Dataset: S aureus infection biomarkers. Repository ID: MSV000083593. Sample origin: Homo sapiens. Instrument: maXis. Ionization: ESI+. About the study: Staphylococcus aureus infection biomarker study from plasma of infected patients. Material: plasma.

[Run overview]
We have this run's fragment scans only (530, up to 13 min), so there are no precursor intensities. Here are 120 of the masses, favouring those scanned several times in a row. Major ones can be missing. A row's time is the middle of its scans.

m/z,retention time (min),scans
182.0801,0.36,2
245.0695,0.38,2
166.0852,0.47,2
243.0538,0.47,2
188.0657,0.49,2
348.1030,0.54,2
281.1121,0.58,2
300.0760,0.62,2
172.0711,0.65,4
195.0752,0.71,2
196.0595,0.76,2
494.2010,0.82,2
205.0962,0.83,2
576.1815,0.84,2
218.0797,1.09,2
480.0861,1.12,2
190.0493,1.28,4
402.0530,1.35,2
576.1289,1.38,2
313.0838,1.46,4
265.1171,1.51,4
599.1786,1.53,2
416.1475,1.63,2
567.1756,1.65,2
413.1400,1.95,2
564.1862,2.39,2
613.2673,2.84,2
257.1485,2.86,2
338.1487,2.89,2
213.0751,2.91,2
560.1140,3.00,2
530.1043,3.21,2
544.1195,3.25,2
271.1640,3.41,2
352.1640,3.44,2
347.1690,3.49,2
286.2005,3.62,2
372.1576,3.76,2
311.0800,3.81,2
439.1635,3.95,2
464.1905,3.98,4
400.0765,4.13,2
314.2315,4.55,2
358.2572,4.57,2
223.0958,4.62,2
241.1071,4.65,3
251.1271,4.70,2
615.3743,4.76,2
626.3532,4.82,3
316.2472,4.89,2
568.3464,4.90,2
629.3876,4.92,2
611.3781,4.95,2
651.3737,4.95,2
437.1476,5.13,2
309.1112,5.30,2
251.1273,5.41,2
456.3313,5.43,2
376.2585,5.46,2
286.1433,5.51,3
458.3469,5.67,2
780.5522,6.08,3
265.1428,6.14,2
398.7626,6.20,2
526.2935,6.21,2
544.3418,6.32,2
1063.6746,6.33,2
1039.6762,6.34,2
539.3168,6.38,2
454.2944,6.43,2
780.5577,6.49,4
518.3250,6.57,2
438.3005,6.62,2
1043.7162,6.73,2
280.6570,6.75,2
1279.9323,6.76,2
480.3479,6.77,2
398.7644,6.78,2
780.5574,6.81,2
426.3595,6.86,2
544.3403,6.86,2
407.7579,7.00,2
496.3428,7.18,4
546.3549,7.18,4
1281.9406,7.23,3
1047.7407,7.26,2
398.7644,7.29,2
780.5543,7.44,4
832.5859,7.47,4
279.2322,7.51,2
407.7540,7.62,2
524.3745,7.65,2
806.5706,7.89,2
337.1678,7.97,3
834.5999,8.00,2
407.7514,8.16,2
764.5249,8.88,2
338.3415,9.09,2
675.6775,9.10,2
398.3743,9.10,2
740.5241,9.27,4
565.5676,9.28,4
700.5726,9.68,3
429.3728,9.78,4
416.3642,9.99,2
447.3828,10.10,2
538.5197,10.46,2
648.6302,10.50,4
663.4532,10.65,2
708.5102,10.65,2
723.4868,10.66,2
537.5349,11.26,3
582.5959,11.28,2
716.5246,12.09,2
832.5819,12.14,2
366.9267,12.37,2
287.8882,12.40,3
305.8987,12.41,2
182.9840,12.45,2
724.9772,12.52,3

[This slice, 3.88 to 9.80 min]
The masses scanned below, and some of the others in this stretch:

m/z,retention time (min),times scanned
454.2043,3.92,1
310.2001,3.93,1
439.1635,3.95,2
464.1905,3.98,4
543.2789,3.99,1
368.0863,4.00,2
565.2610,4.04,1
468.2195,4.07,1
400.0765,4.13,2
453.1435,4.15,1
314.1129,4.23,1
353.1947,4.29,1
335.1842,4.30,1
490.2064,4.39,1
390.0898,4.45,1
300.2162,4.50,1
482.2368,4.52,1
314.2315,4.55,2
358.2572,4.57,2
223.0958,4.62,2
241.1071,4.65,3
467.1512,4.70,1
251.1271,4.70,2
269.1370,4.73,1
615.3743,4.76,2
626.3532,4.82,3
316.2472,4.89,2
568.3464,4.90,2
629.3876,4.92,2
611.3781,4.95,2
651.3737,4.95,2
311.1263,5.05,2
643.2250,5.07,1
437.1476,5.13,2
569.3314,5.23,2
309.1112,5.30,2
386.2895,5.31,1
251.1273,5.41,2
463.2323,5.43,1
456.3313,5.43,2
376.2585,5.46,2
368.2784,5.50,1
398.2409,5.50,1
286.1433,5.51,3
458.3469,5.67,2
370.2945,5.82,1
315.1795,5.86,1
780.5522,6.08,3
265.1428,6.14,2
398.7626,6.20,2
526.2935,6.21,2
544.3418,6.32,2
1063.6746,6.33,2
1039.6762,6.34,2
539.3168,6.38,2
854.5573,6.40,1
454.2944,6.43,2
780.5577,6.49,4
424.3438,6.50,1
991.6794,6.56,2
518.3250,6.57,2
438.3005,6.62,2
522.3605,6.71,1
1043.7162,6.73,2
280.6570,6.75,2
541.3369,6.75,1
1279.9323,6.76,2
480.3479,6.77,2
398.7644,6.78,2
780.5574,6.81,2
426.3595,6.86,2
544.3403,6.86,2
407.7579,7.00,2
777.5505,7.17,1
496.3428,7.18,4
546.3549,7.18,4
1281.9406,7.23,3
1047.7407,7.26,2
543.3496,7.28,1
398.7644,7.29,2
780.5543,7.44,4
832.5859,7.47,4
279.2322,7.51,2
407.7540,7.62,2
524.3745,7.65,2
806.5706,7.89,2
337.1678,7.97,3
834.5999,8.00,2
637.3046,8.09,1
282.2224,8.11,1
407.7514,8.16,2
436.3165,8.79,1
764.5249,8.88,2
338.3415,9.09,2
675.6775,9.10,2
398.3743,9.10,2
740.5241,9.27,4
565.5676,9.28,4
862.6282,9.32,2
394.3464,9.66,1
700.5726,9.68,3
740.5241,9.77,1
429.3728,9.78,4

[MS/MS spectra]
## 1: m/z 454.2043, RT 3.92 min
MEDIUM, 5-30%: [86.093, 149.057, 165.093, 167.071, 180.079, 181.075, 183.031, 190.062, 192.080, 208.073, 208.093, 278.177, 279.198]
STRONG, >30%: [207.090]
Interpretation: Ion formula probably C22H32NO9+. A better scan would help confirm this.

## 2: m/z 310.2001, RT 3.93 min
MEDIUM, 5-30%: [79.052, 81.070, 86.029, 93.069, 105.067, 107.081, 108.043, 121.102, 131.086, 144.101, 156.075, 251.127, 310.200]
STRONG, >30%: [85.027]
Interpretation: Level 3: CAR 10:3 | C17H27NO4 | [M+H]+. Double-bond position and branching are not determined.
Assigned peaks:
- 81.070 = C6H9+
- 85.027 = C4H5O2+
- 93.069 = C7H9+
- 108.043 = C6H6NO+
- 121.102 = C9H13+
- 131.086 = C10H11+
- 144.101 = C7H14NO2+
- 251.127 = C14H19O4+ (C3H9N lost)
- 310.200 = C17H28NO4+ (precursor)

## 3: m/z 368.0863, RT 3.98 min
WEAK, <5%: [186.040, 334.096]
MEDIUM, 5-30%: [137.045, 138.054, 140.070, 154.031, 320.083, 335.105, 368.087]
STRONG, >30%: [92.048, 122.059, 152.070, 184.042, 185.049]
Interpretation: [M+H]+ of Pantoprazole sulfide (C16H15F2N3O3S); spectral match. COc1c(OC)ccnc1CSc1nc2cc(OC(F)F)ccc2[nH]1.
Assigned peaks:
- 320.083 = C15H12F2N3O3+ (CH4S lost)
- 334.096 = C16H14F2N3O3+ (H2S lost)
- 368.087 = C16H16F2N3O3S+ (precursor)

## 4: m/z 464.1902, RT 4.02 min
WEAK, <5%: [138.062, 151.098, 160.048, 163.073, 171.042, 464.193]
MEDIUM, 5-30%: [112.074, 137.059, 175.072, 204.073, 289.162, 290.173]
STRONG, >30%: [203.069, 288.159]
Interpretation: C23H30NO9+; most likely C23H29NO9 as [M+H]+. No structure assigned.
Assigned peaks:
- 112.074 = C6H10NO+
- 137.059 = C8H9O2+
- 203.069 = C12H11O3+
- 288.159 = C17H22NO3+
- 290.173 = C17H24NO3+
- 464.193 = C23H30NO9+ (precursor)
Possible structures for C23H29NO9 [M+H]+ (probability):
- COc1cc(C=CC=CC(=O)N2CCCCC2)ccc1OC1OC(C(=O)O)C(O)C(O)C1O (in silico): 0.21
- COc1ccc(C=CC=CC(=O)N2CCCCC2)cc1OC1OC(C(=O)O)C(O)C(O)C1O (in silico): 0.03
- not listed: 0.76

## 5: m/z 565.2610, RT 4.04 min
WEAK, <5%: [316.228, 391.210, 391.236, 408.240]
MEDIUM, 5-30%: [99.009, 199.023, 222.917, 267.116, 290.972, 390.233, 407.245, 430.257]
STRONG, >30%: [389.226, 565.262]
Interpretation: Level 3: related to the [M+Na]+ ion of Cholic acid glucuronide, CC(CCC(=O)O)C1CCC2C3C(O)CC4CC(OC5OC(C(=O)O)C(O)C(O)C5O)CCC4(C)C3CC(O)C12C, with -C3H6 (-42.0470 Da). (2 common, 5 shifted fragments) So [M+Na]+ of C27H42O11. The link is tentative.
Assigned peaks:
- 199.023 = C8H7O6+
- 389.226 = C21H34NaO5+
- 565.262 = C27H42NaO11+ (precursor)

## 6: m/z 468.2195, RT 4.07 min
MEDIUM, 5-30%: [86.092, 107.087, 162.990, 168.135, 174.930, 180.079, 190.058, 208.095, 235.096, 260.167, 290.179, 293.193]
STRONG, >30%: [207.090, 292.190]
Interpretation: Ion formula probably C23H34NO9+. A better scan would help confirm this.
Assigned peaks:
- 180.079 = C13H10N+
- 208.095 = C11H14NO3+
- 235.096 = C13H15O4+
- 292.190 = C17H26NO3+
Possible structures for C23H33NO9 [M+H]+ (probability):
- COc1cc(CCCCC(=O)N2CCCCC2)ccc1OC1OC(C(=O)O)C(O)C(O)C1O (in silico): 0.11
- not listed: 0.89

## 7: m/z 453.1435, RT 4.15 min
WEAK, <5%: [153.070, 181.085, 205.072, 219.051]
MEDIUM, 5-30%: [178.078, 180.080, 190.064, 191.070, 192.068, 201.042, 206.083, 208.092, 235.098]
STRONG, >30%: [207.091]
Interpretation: The ion is C22H22ClN6O3+. A better scan would help confirm this.
Assigned peaks:
- 190.064 = C14H8N+

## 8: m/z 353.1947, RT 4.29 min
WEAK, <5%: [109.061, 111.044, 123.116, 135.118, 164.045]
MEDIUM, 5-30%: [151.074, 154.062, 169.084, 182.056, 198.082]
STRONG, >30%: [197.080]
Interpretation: C19H29O6+; most likely C19H28O6 as [M+H]+. No structure assigned.
Assigned peaks:
- 151.074 = C9H11O2+
- 169.084 = C9H13O3+
- 197.080 = C10H13O4+
Possible structures for C19H28O6 [M+H]+ (probability):
- COC1=C(OC)C(=O)C(CCCCCCCCCC(=O)O)=C(C)C1=O: 0.48
- not listed: 0.52

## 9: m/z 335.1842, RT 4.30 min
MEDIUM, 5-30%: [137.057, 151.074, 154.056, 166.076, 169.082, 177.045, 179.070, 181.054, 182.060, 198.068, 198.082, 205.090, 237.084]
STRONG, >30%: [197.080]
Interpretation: The ion is C19H27O5+. Another ion of the same compound would help confirm this.
Assigned peaks:
- 137.057 = C8H9O2+
- 151.074 = C9H11O2+
- 179.070 = C10H11O3+
- 197.080 = C10H13O4+

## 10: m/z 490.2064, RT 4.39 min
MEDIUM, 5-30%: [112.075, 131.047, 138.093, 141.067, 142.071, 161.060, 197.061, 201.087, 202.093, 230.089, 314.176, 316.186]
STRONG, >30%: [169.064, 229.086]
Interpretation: C25H32NO9+; most likely C25H31NO9 as [M+H]+. No structure assigned. A better scan would help confirm this.
Assigned peaks:
- 112.075 = C6H10NO+
- 131.047 = C9H7O+
- 161.060 = C10H9O2+
- 169.064 = C12H9O+
- 197.061 = C13H9O2+
- 229.086 = C14H13O3+
- 314.176 = C19H24NO3+
Possible structures for C25H31NO9 [M+H]+ (probability):
- COc1cc(C=CC=CC=CC(=O)N2CCCCC2)ccc1OC1OC(C(=O)O)C(O)C(O)C1O (in silico): 0.12
- not listed: 0.88

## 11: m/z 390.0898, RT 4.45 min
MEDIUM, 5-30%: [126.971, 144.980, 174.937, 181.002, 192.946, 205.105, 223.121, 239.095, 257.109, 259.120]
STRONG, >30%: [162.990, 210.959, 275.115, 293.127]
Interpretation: Reads as metal adduct ion.

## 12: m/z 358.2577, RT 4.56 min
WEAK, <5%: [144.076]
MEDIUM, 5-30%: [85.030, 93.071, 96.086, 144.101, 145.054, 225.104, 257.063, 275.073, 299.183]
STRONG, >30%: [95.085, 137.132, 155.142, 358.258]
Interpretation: C19H36NO5+; most likely C19H35NO5 as [M+H]+. No structure assigned.
Assigned peaks:
- 85.030 = C4H5O2+
- 93.071 = C7H9+
- 95.085 = C7H11+
- 137.132 = C10H17+
- 144.101 = C7H14NO2+
- 155.142 = C10H19O+
- 299.183 = C16H27O5+ (C3H9N lost)
- 358.258 = C19H36NO5+ (precursor)

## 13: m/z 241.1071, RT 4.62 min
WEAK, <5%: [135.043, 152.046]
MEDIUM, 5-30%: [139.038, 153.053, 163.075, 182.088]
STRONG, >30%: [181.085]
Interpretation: Tentatively CMPF, CCCc1oc(CCC(=O)O)c(C(=O)O)c1C (C12H16O5, [M+H]+).
Assigned peaks:
- 139.038 = C7H7O3+
- 153.053 = C8H9O3+ (C4H8O2 lost)
- 163.075 = C10H11O2+ (C2H6O3 lost)
- 181.085 = C10H13O3+ (C2H4O2 lost)
Possible structures for C12H16O5 [M+H]+ (probability):
- CMPF, CCCc1oc(CCC(=O)O)c(C(=O)O)c1C: 0.68
- 3-methyl-5-carboxypropyl-2-furanpropanoic acid, Cc1cc(CCCC(=O)O)oc1CCC(=O)O: 0.04
- not listed: 0.28

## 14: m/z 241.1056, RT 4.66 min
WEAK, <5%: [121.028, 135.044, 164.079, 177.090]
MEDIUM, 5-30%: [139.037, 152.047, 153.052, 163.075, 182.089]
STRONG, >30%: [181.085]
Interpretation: Tentatively CMPF, CCCc1oc(CCC(=O)O)c(C(=O)O)c1C (C12H16O5, [M+H]+).
Assigned peaks:
- 139.037 = C7H7O3+
- 153.052 = C8H9O3+ (C4H8O2 lost)
- 163.075 = C10H11O2+ (C2H6O3 lost)
- 181.085 = C10H13O3+ (C2H4O2 lost)
Possible structures for C12H16O5 [M+H]+ (probability):
- CMPF, CCCc1oc(CCC(=O)O)c(C(=O)O)c1C: 0.68
- 3-methyl-5-carboxypropyl-2-furanpropanoic acid, Cc1cc(CCCC(=O)O)oc1CCC(=O)O: 0.04
- not listed: 0.28

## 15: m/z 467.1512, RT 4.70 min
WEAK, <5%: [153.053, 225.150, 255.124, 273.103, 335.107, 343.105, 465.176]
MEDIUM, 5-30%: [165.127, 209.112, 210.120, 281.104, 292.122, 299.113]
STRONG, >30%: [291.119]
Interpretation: C20H28NaO11+; most likely C20H28O11 as [M+Na]+. No structure assigned.
Assigned peaks:
- 165.127 = C11H17O+
- 209.112 = C10H18NaO3+
- 255.124 = C13H19O5+
- 291.119 = C14H20NaO5+
- 299.113 = C14H19O7+

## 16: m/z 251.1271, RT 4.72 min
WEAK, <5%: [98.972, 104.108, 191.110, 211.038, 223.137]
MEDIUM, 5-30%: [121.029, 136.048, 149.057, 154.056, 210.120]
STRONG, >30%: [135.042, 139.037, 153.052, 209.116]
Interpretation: C14H19O4+; most likely C14H18O4 as [M+H]+. No structure assigned.
Assigned peaks:
- 121.029 = C7H5O2+
- 135.042 = C8H7O2+
- 139.037 = C7H7O3+
- 149.057 = C9H9O2+
- 153.052 = C8H9O3+ (C6H10O lost)
- 209.116 = C12H17O3+ (C2H2O lost)

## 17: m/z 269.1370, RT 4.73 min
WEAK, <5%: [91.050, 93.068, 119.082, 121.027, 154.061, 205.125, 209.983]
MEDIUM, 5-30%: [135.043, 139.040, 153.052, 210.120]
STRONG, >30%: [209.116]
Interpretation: Tentatively CCCCCc1oc(CCC(=O)O)c(C(=O)O)c1C (C14H20O5, [M+H]+).
Assigned peaks:
- 135.043 = C8H7O2+
- 139.040 = C7H7O3+
- 153.052 = C8H9O3+
- 209.116 = C12H17O3+ (C2H4O2 lost)
Possible structures for C14H20O5 [M+H]+ (probability):
- CCCCCc1oc(CCC(=O)O)c(C(=O)O)c1C: 0.61
- not listed: 0.39

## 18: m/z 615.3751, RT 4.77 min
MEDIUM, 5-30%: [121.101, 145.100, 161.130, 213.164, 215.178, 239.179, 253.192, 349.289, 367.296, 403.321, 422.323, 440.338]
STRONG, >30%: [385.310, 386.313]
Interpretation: C32H55O11+; most likely C32H54O11 as [M+H]+. No structure assigned.
Assigned peaks:
- 121.101 = C9H13+
- 145.100 = C11H13+
- 161.130 = C12H17+
- 213.164 = C16H21+
- 215.178 = C16H23+
- 239.179 = C18H23+
- 253.192 = C19H25+
- 349.289 = C19H41O5+
- 385.310 = C26H41O2+
- 403.321 = C26H43O3+

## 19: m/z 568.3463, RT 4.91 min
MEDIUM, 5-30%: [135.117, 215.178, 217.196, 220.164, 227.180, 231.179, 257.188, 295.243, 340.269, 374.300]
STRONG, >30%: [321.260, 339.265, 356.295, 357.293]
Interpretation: C30H50NO9+; most likely C30H49NO9 as [M+H]+. No structure assigned.
Assigned peaks:
- 135.117 = C10H15+
- 215.178 = C16H23+
- 217.196 = C16H25+
- 227.180 = C17H23+
- 257.188 = C18H25O+
- 295.243 = C22H31+
- 321.260 = C17H37O5+
- 339.265 = C24H35O+
- 356.295 = C24H38NO+
Possible structures for C30H49NO9 [M+H]+ (probability):
- CC(CCC(N)=O)C1CCC2C3CCC4CC(OC5OC(C(=O)O)C(O)C(O)C5O)CCC4(C)C3CC(O)C12C (in silico): 0.12
- CC(CCC(=O)OC1OC(C(=O)O)C(O)C(O)C1O)C1CCC2C3CCC4CC(N)CCC4(C)C3CC(O)C12C (in silico): 0.03
- not listed: 0.85

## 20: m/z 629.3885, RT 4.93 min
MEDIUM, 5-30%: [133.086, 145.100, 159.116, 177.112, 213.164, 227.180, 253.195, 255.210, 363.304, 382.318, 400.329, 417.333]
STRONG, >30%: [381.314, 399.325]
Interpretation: C33H57O11+; most likely C33H56O11 as [M+H]+. No structure assigned. Much of the strong signal is not assigned to this ion.

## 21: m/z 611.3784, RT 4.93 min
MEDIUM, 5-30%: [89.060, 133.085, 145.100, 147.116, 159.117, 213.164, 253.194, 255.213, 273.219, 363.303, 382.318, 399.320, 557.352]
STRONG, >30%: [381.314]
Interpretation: Comes out with scan 20, and together they fit one molecule, C33H56O11, as [M+H]+ there and [M+H-H2O]+ here. The ion is then C33H55O10+.
Assigned peaks:
- 89.060 = C4H9O2+
- 133.085 = C6H13O3+
- 145.100 = C11H13+
- 147.116 = C11H15+
- 159.117 = C12H15+
- 213.164 = C16H21+
- 253.194 = C19H25+
- 273.219 = C19H29O+
- 381.314 = C27H41O+
- 399.320 = C27H43O2+

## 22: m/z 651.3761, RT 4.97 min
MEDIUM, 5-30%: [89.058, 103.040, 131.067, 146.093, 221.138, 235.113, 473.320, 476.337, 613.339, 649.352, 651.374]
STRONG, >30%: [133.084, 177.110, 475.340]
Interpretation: Appears at about the same time as scan 20, and the two masses fit one molecule, C33H56O11, as [M+H]+ there and [M+Na]+ here. So this ion is probably C33H56NaO11+.
Assigned peaks:
- 89.058 = C4H9O2+
- 103.040 = C4H7O3+
- 133.084 = C6H13O3+
- 177.110 = C8H17O4+
- 221.138 = C10H21O5+
- 235.113 = C17H15O+
- 651.374 = C33H56NaO11+ (precursor)

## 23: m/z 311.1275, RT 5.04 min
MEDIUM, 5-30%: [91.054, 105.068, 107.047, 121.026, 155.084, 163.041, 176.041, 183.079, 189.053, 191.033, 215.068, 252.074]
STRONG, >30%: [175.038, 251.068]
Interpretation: [M+H]+ of C19H18O4, probably S,R-Warfarin alcohol, CC(O)CC(c1ccccc1)c1c(O)c2ccccc2oc1=O. Likely class: Coumarins and derivatives.
Assigned peaks:
- 91.054 = C7H7+ benzyl/tropylium
- 105.068 = C8H9+
- 107.047 = C7H7O+
- 121.026 = C7H5O2+
- 155.084 = C12H11+
- 175.038 = C10H7O3+
- 183.079 = C13H11O+
- 189.053 = C11H9O3+
- 191.033 = C10H7O4+
- 215.068 = C13H11O3+ (C6H8O lost)
- 251.068 = C16H11O3+ (piece *C(c1ccccc1)c1c(O)c2ccccc2oc1=O)
Possible structures for C19H18O4 [M+H]+ (probability):
- S,R-Warfarin alcohol, CC(O)CC(c1ccccc1)c1c(O)c2ccccc2oc1=O: 0.82
- not listed: 0.18

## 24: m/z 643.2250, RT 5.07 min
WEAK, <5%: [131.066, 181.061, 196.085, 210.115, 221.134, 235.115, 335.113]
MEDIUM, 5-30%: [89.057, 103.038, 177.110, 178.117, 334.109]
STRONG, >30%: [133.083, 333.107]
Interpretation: Elutes with scan 23, and together they fit one molecule, C19H18O4, as [M+H]+ there and [2M+Na]+ here. [2M+Na]+ of C19H18O4, probably S,R-Warfarin alcohol, CC(O)CC(c1ccccc1)c1c(O)c2ccccc2oc1=O. Another ion of the same compound would help confirm this.
Assigned peaks:
- 103.038 = C4H7O3+
- 235.115 = C10H19O6+

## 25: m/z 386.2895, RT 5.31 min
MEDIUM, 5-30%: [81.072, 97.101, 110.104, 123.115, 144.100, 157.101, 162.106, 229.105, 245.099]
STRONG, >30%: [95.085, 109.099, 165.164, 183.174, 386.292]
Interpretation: C21H40NO5+; most likely C21H39NO5 as [M+H]+. No structure assigned.
Assigned peaks:
- 95.085 = C7H11+
- 97.101 = C7H13+
- 109.099 = C8H13+
- 123.115 = C9H15+
- 144.100 = C7H14NO2+
- 157.101 = C12H13+
- 165.164 = C12H21+
- 183.174 = C12H23O+
- 229.105 = C11H17O5+
- 386.292 = C21H40NO5+ (precursor)

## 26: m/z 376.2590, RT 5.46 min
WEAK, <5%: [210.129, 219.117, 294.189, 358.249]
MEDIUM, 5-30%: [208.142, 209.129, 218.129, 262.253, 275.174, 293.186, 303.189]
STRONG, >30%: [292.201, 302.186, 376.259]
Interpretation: Tentatively CC(C)(C)C(=O)Nc1cc(NC(=O)C(C)(C)C)cc(NC(=O)C(C)(C)C)c1 (C21H33N3O3, [M+H]+).
Assigned peaks:
- 208.142 = C11H18N3O+
- 209.129 = C11H17N2O2+
- 262.253 = C18H32N+
- 275.174 = C16H23N2O2+
- 302.186 = C17H24N3O2+ (C4H10O lost)
- 358.249 = C21H32N3O2+ (H2O lost)
- 376.259 = C21H34N3O3+ (precursor)
Possible structures for C21H33N3O3 [M+H]+ (probability):
- CC(C)(C)C(=O)Nc1cc(NC(=O)C(C)(C)C)cc(NC(=O)C(C)(C)C)c1: 0.69
- not listed: 0.31

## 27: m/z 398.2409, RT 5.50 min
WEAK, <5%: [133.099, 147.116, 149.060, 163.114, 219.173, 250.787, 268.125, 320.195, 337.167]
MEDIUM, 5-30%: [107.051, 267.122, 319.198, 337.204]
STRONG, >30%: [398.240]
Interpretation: Comes out with scan 26, and together they fit one molecule, C21H33N3O3, as [M+H]+ there and [M+Na]+ here. So this ion is probably C21H33N3NaO3+.
Assigned peaks:
- 147.116 = C11H15+
- 149.060 = C9H9O2+
- 398.240 = C21H33N3NaO3+ (precursor)

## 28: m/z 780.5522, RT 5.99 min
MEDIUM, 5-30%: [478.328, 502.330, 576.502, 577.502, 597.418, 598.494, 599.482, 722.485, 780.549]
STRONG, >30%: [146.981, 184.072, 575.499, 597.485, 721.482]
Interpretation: Ion formula probably C42H80NNaO8P+. Likely class: Glycerophospholipids.
Assigned peaks:
- 146.981 = C2H5NaO4P+
- 721.482 = C39H71NaO8P+ (C3H9N lost)
- 780.549 = C42H80NNaO8P+ (precursor)

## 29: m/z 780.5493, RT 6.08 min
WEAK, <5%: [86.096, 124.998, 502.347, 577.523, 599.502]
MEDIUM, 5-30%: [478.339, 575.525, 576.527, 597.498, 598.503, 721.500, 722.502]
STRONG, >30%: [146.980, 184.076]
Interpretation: C44H79NO8P+; most likely C44H78NO8P as [M+H]+. No structure assigned.
Assigned peaks:
- 86.096 = C5H12N+
- 184.076 = C12H10NO+
- 722.502 = C41H73NO7P+ (C3H6O lost)

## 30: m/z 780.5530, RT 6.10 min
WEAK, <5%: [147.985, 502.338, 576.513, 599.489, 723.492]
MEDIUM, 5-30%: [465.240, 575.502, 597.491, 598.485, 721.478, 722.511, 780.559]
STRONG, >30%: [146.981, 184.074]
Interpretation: Ion formula probably C42H80NNaO8P+.
Assigned peaks:
- 146.981 = C2H5NaO4P+
- 721.478 = C39H71NaO8P+ (C3H9N lost)
- 723.492 = C39H73NaO8P+ (C3H7N lost)

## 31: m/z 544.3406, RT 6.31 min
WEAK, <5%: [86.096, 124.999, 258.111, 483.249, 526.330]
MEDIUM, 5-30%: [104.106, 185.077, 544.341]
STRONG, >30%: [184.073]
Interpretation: Fragments are those of a lysophosphatidylcholine. Mass fits LPC 20:4, C28H50NO7P, as [M+H]+. Double-bond position and branching are not determined.
Assigned peaks:
- 104.106 = C5H14NO+
- 124.999 = C2H6O4P+
- 544.341 = C28H51NO7P+ (precursor)

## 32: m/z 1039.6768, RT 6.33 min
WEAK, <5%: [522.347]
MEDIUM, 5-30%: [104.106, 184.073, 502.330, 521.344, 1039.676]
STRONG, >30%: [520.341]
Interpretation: Ion formula probably C52H101N2O14P2+. Much of the strong signal is not assigned to this ion.

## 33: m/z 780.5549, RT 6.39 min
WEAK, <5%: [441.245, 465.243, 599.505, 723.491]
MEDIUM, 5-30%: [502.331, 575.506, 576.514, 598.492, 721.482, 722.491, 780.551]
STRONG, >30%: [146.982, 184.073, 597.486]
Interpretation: A weak lead: PC 36:5, C44H78NO8P, [M+H]+.
Assigned peaks:
- 146.982 = C4H4O4P+
- 575.506 = C37H67O4+
- 599.505 = C39H67O4+
- 721.482 = C41H70O8P+ (C3H9N lost)
- 723.491 = C41H72O8P+ (C3H7N lost)
- 780.551 = C44H79NO8P+ (precursor)

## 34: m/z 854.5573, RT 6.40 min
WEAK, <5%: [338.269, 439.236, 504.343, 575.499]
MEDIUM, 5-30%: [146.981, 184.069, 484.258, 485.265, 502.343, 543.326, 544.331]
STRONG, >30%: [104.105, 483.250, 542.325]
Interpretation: A weak lead: PC 40:7, C48H82NO8P, [M+Na]+. Another ion of the same compound would help confirm this.
Assigned peaks:
- 104.105 = C5H14NO+
- 146.981 = C2H5NaO4P+
- 338.269 = C20H36NO3+

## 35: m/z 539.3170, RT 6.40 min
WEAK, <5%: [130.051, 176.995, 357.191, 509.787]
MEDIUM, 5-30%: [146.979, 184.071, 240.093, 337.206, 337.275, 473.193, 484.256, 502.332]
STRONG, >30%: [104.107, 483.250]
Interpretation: C26H49N2NaO6P+; most likely C26H49N2O6P as [M+Na]+. No structure assigned. Another ion of the same compound would help confirm this.
Assigned peaks:
- 104.107 = C5H14NO+
- 502.332 = C26H49NO6P+ (NNa lost)

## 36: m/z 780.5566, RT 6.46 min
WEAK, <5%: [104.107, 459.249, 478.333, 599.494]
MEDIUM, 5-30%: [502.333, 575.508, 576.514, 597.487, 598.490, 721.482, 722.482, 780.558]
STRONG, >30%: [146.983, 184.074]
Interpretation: Ion formula probably C42H80NNaO8P+. Likely class: Glycerophospholipids.
Assigned peaks:
- 721.482 = C39H71NaO8P+ (C3H9N lost)

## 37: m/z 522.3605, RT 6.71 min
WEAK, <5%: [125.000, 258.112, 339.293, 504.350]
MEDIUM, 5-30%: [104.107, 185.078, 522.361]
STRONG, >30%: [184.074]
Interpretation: [M+H]+ of LPC 18:1, C26H52NO7P; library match, given at the level the spectrum supports.
Assigned peaks:
- 104.107 = C5H14NO+
- 125.000 = C2H6O4P+

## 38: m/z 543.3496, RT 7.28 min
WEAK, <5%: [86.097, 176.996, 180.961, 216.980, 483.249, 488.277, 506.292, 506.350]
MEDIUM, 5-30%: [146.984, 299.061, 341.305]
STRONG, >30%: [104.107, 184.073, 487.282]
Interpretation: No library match. No formula scored well. Mass differences fit C4H8 to 487.282. Fragments with one fitting formula: 104.107 C5H14NO+.

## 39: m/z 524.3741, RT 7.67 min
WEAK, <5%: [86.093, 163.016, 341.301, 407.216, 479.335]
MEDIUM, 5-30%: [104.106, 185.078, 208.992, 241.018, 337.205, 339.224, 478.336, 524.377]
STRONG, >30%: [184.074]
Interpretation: Ion formula probably C26H55NO7P+.
Assigned peaks:
- 104.106 = C5H14NO+
- 341.301 = C21H41O3+

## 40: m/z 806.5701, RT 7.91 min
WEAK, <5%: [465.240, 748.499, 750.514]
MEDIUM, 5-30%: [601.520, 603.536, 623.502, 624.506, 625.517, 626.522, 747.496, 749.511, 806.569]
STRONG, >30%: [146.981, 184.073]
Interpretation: C46H81NO8P+; most likely C46H80NO8P as [M+H]+. No structure assigned. Likely class: Glycerophospholipids. A better scan would help confirm this.
Assigned peaks:
- 601.520 = C39H69O4+
- 603.536 = C39H71O4+
- 747.496 = C43H72O8P+ (C3H9N lost)
- 749.511 = C43H74O8P+ (C3H7N lost)
- 806.569 = C46H81NO8P+ (precursor)

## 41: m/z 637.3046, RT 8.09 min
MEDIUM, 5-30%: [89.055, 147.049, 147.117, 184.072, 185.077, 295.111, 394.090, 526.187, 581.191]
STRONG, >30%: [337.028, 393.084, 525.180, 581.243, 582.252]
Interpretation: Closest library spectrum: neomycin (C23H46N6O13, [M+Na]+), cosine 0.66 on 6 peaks; too weak to name it. No formula scored well. Mass differences fit C4H8 to 581.243.

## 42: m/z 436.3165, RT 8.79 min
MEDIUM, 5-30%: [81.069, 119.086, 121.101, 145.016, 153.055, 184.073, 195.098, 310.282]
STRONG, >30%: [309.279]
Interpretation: Ion formula probably C24H42N3O4+.
Assigned peaks:
- 81.069 = C6H9+
- 119.086 = C9H11+
- 121.101 = C9H13+
- 153.055 = C8H9O3+
- 309.279 = C20H37O2+
Possible structures for C24H41N3O4 [M+H]+ (probability):
- CCCCCCCCC=CCCCCCCCC(=O)OCCn1cc([N+](=O)[O-])nc1C (in silico): 0.16
- not listed: 0.84

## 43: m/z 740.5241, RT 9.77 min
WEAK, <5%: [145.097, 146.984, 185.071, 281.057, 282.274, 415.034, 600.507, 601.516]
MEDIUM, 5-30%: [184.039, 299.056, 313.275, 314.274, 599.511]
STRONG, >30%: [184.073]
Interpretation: Ion formula probably C41H75NO8P+. Likely class: Glycerophospholipids. A better scan would help confirm this.
Assigned peaks:
- 184.039 = C11H6NO2+
- 599.511 = C36H72O4P+

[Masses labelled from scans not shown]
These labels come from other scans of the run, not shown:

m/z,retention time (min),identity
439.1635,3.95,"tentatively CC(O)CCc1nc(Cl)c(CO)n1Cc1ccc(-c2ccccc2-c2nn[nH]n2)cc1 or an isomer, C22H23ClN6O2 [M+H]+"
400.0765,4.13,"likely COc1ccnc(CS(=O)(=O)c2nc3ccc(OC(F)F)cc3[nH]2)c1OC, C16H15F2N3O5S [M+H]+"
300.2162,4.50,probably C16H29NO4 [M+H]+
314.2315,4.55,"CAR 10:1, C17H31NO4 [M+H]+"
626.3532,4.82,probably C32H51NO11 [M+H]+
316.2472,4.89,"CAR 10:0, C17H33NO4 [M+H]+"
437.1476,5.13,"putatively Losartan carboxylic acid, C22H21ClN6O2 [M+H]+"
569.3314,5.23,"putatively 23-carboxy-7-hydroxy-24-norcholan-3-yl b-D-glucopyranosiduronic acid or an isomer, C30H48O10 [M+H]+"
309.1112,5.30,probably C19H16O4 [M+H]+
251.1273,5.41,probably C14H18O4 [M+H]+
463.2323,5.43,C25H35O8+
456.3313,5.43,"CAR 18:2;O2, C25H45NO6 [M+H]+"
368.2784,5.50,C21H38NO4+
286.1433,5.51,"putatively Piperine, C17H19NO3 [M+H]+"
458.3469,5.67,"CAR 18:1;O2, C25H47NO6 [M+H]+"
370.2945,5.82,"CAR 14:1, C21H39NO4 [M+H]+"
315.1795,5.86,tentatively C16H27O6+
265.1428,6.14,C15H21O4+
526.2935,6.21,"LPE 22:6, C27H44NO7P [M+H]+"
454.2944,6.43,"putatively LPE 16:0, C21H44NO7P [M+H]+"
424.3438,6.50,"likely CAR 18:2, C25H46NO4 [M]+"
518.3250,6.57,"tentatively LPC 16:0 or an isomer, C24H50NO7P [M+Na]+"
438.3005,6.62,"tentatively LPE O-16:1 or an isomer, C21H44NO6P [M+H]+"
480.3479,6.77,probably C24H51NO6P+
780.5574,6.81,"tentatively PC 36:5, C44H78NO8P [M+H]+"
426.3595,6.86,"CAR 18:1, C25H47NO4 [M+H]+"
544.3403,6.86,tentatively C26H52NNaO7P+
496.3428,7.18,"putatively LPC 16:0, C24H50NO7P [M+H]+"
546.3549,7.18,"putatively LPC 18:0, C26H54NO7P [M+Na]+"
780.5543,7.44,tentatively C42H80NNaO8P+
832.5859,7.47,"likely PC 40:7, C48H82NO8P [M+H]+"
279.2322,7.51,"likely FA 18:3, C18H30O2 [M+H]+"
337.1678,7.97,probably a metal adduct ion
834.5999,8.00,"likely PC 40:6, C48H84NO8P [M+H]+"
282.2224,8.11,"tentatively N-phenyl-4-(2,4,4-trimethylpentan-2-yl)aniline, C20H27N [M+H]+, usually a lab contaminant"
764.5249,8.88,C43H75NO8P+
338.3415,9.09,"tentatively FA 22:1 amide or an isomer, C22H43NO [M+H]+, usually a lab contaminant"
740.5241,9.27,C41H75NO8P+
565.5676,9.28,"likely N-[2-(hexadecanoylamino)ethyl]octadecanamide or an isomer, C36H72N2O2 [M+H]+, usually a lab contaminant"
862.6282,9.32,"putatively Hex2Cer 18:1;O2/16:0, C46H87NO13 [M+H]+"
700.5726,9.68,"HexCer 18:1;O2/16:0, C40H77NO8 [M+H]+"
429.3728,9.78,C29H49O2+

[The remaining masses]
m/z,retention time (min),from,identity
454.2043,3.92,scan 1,tentatively C22H32NO9+
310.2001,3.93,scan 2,"CAR 10:3, C17H27NO4 [M+H]+"
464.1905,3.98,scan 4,probably C23H29NO9 [M+H]+
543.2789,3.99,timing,probably [M+H]+ of the molecule that gives 565.2610 (C27H42O11)
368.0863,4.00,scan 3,"putatively Pantoprazole sulfide, C16H15F2N3O3S [M+H]+"
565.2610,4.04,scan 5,probably C27H42O11 [M+Na]+
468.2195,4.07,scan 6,tentatively C23H34NO9+
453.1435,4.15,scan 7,probably C22H22ClN6O3+
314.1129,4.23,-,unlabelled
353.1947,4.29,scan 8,probably C19H28O6 [M+H]+
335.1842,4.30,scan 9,probably C19H27O5+
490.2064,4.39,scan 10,probably C25H31NO9 [M+H]+
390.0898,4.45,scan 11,probably a metal adduct ion
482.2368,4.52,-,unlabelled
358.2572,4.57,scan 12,probably C19H35NO5 [M+H]+
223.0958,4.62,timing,probably [M+H-H2O]+ of the molecule that gives 241.1071 (tentatively CMPF)
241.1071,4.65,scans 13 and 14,"tentatively CMPF, C12H16O5 [M+H]+"
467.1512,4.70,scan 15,probably C20H28O11 [M+Na]+
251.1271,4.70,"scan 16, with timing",probably [M+H-H2O]+ of the molecule that gives 269.1370 (tentatively CCCCCc1oc(CCC(=O)O)c(C(=O)O)c1C)
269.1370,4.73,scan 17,"tentatively CCCCCc1oc(CCC(=O)O)c(C(=O)O)c1C, C14H20O5 [M+H]+"
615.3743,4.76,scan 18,probably C32H54O11 [M+H]+
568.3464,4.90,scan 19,probably C30H49NO9 [M+H]+
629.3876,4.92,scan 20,probably C33H56O11 [M+H]+ (the spectrum may be mixed)
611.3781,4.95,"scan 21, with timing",probably [M+H-H2O]+ of the molecule that gives 629.3876 (C33H56O11)
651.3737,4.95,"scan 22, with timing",probably [M+Na]+ of the molecule that gives 629.3876 (C33H56O11)
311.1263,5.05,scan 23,"likely S,R-Warfarin alcohol, C19H18O4 [M+H]+"
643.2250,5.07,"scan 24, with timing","probably [2M+Na]+ of the molecule that gives 311.1263 (likely S,R-Warfarin alcohol)"
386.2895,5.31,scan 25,probably C21H39NO5 [M+H]+
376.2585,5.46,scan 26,"tentatively CC(C)(C)C(=O)Nc1cc(NC(=O)C(C)(C)C)cc(NC(=O)C(C)(C)C)c1, C21H33N3O3 [M+H]+, usually a lab contaminant"
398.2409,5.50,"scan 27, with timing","probably [M+Na]+ of the molecule that gives 376.2585 (C21H33N3O3), usually a lab contaminant"
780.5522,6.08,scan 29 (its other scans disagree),probably C44H78NO8P [M+H]+
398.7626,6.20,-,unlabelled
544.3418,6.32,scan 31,"LPC 20:4, C28H50NO7P [M+H]+"
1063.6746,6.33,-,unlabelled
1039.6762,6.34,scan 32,tentatively C52H101N2O14P2+ (the spectrum may be mixed)
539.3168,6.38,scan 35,probably C26H49N2O6P [M+Na]+
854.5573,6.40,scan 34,"tentatively PC 40:7, C48H82NO8P [M+Na]+"
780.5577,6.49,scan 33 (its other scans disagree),"tentatively PC 36:5, C44H78NO8P [M+H]+"
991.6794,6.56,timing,probably [2M+H]+ of the molecule that gives 518.3250 (tentatively LPC 16:0 or an isomer)
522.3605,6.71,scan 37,"putatively LPC 18:1, C26H52NO7P [M+H]+"
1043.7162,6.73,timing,probably [2M+H]+ of the molecule that gives 522.3605 (putatively LPC 18:1)
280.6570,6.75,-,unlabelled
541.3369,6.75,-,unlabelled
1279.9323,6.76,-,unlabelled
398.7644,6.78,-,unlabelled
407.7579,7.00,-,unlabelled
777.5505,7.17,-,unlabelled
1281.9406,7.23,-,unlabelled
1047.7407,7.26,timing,probably [2M+H]+ of the molecule that gives 546.3549 (putatively LPC 18:0)
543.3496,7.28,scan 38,unlabelled
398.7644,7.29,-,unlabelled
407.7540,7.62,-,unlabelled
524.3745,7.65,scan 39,tentatively C26H55NO7P+
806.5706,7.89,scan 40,probably C46H80NO8P [M+H]+
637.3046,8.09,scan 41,unlabelled
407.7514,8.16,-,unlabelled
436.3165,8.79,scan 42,tentatively C24H42N3O4+
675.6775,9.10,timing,"probably [2M+H]+ of the molecule that gives 338.3415 (tentatively FA 22:1 amide or an isomer), usually a lab contaminant"
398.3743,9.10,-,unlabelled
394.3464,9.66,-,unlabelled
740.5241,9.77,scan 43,tentatively C41H75NO8P+

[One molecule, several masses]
- At 4.04 min, 2 masses probably come from one molecule, C27H42O11: 565.2610 [M+Na]+ and 543.2789 [M+H]+.
- At 4.65 min, 2 masses probably come from one molecule, tentatively CMPF (C12H16O5): 241.1071 [M+H]+ and 223.0958 [M+H-H2O]+.
- At 4.73 min, 2 masses probably come from one molecule, tentatively CCCCCc1oc(CCC(=O)O)c(C(=O)O)c1C (C14H20O5): 269.1370 [M+H]+ and 251.1271 [M+H-H2O]+.
- At 4.92 min, 3 masses probably come from one molecule, C33H56O11: 629.3876 [M+H]+, 651.3737 [M+Na]+ and 611.3781 [M+H-H2O]+.
- At 5.05 min, 2 masses probably come from one molecule, likely S,R-Warfarin alcohol (C19H18O4): 311.1263 [M+H]+ and 643.2250 [2M+Na]+.
- At 5.46 min, 2 masses probably come from one molecule, tentatively CC(C)(C)C(=O)Nc1cc(NC(=O)C(C)(C)C)cc(NC(=O)C(C)(C)C)c1 (C21H33N3O3), usually a lab contaminant: 376.2585 [M+H]+ and 398.2409 [M+Na]+.
- At 6.57 min, 2 masses probably come from one molecule, tentatively LPC 16:0 or an isomer (C24H50NO7P): 518.3250 [M+Na]+ and 991.6794 [2M+H]+.
- At 6.71 min, 2 masses probably come from one molecule, putatively LPC 18:1 (C26H52NO7P): 522.3605 [M+H]+ and 1043.7162 [2M+H]+.
- At 7.18 min, 2 masses probably come from one molecule, putatively LPC 18:0 (C26H54NO7P): 546.3549 [M+Na]+ and 1047.7407 [2M+H]+.
- At 9.09 min, 2 masses probably come from one molecule, tentatively FA 22:1 amide or an isomer (C22H43NO), usually a lab contaminant: 338.3415 [M+H]+ and 675.6775 [2M+H]+.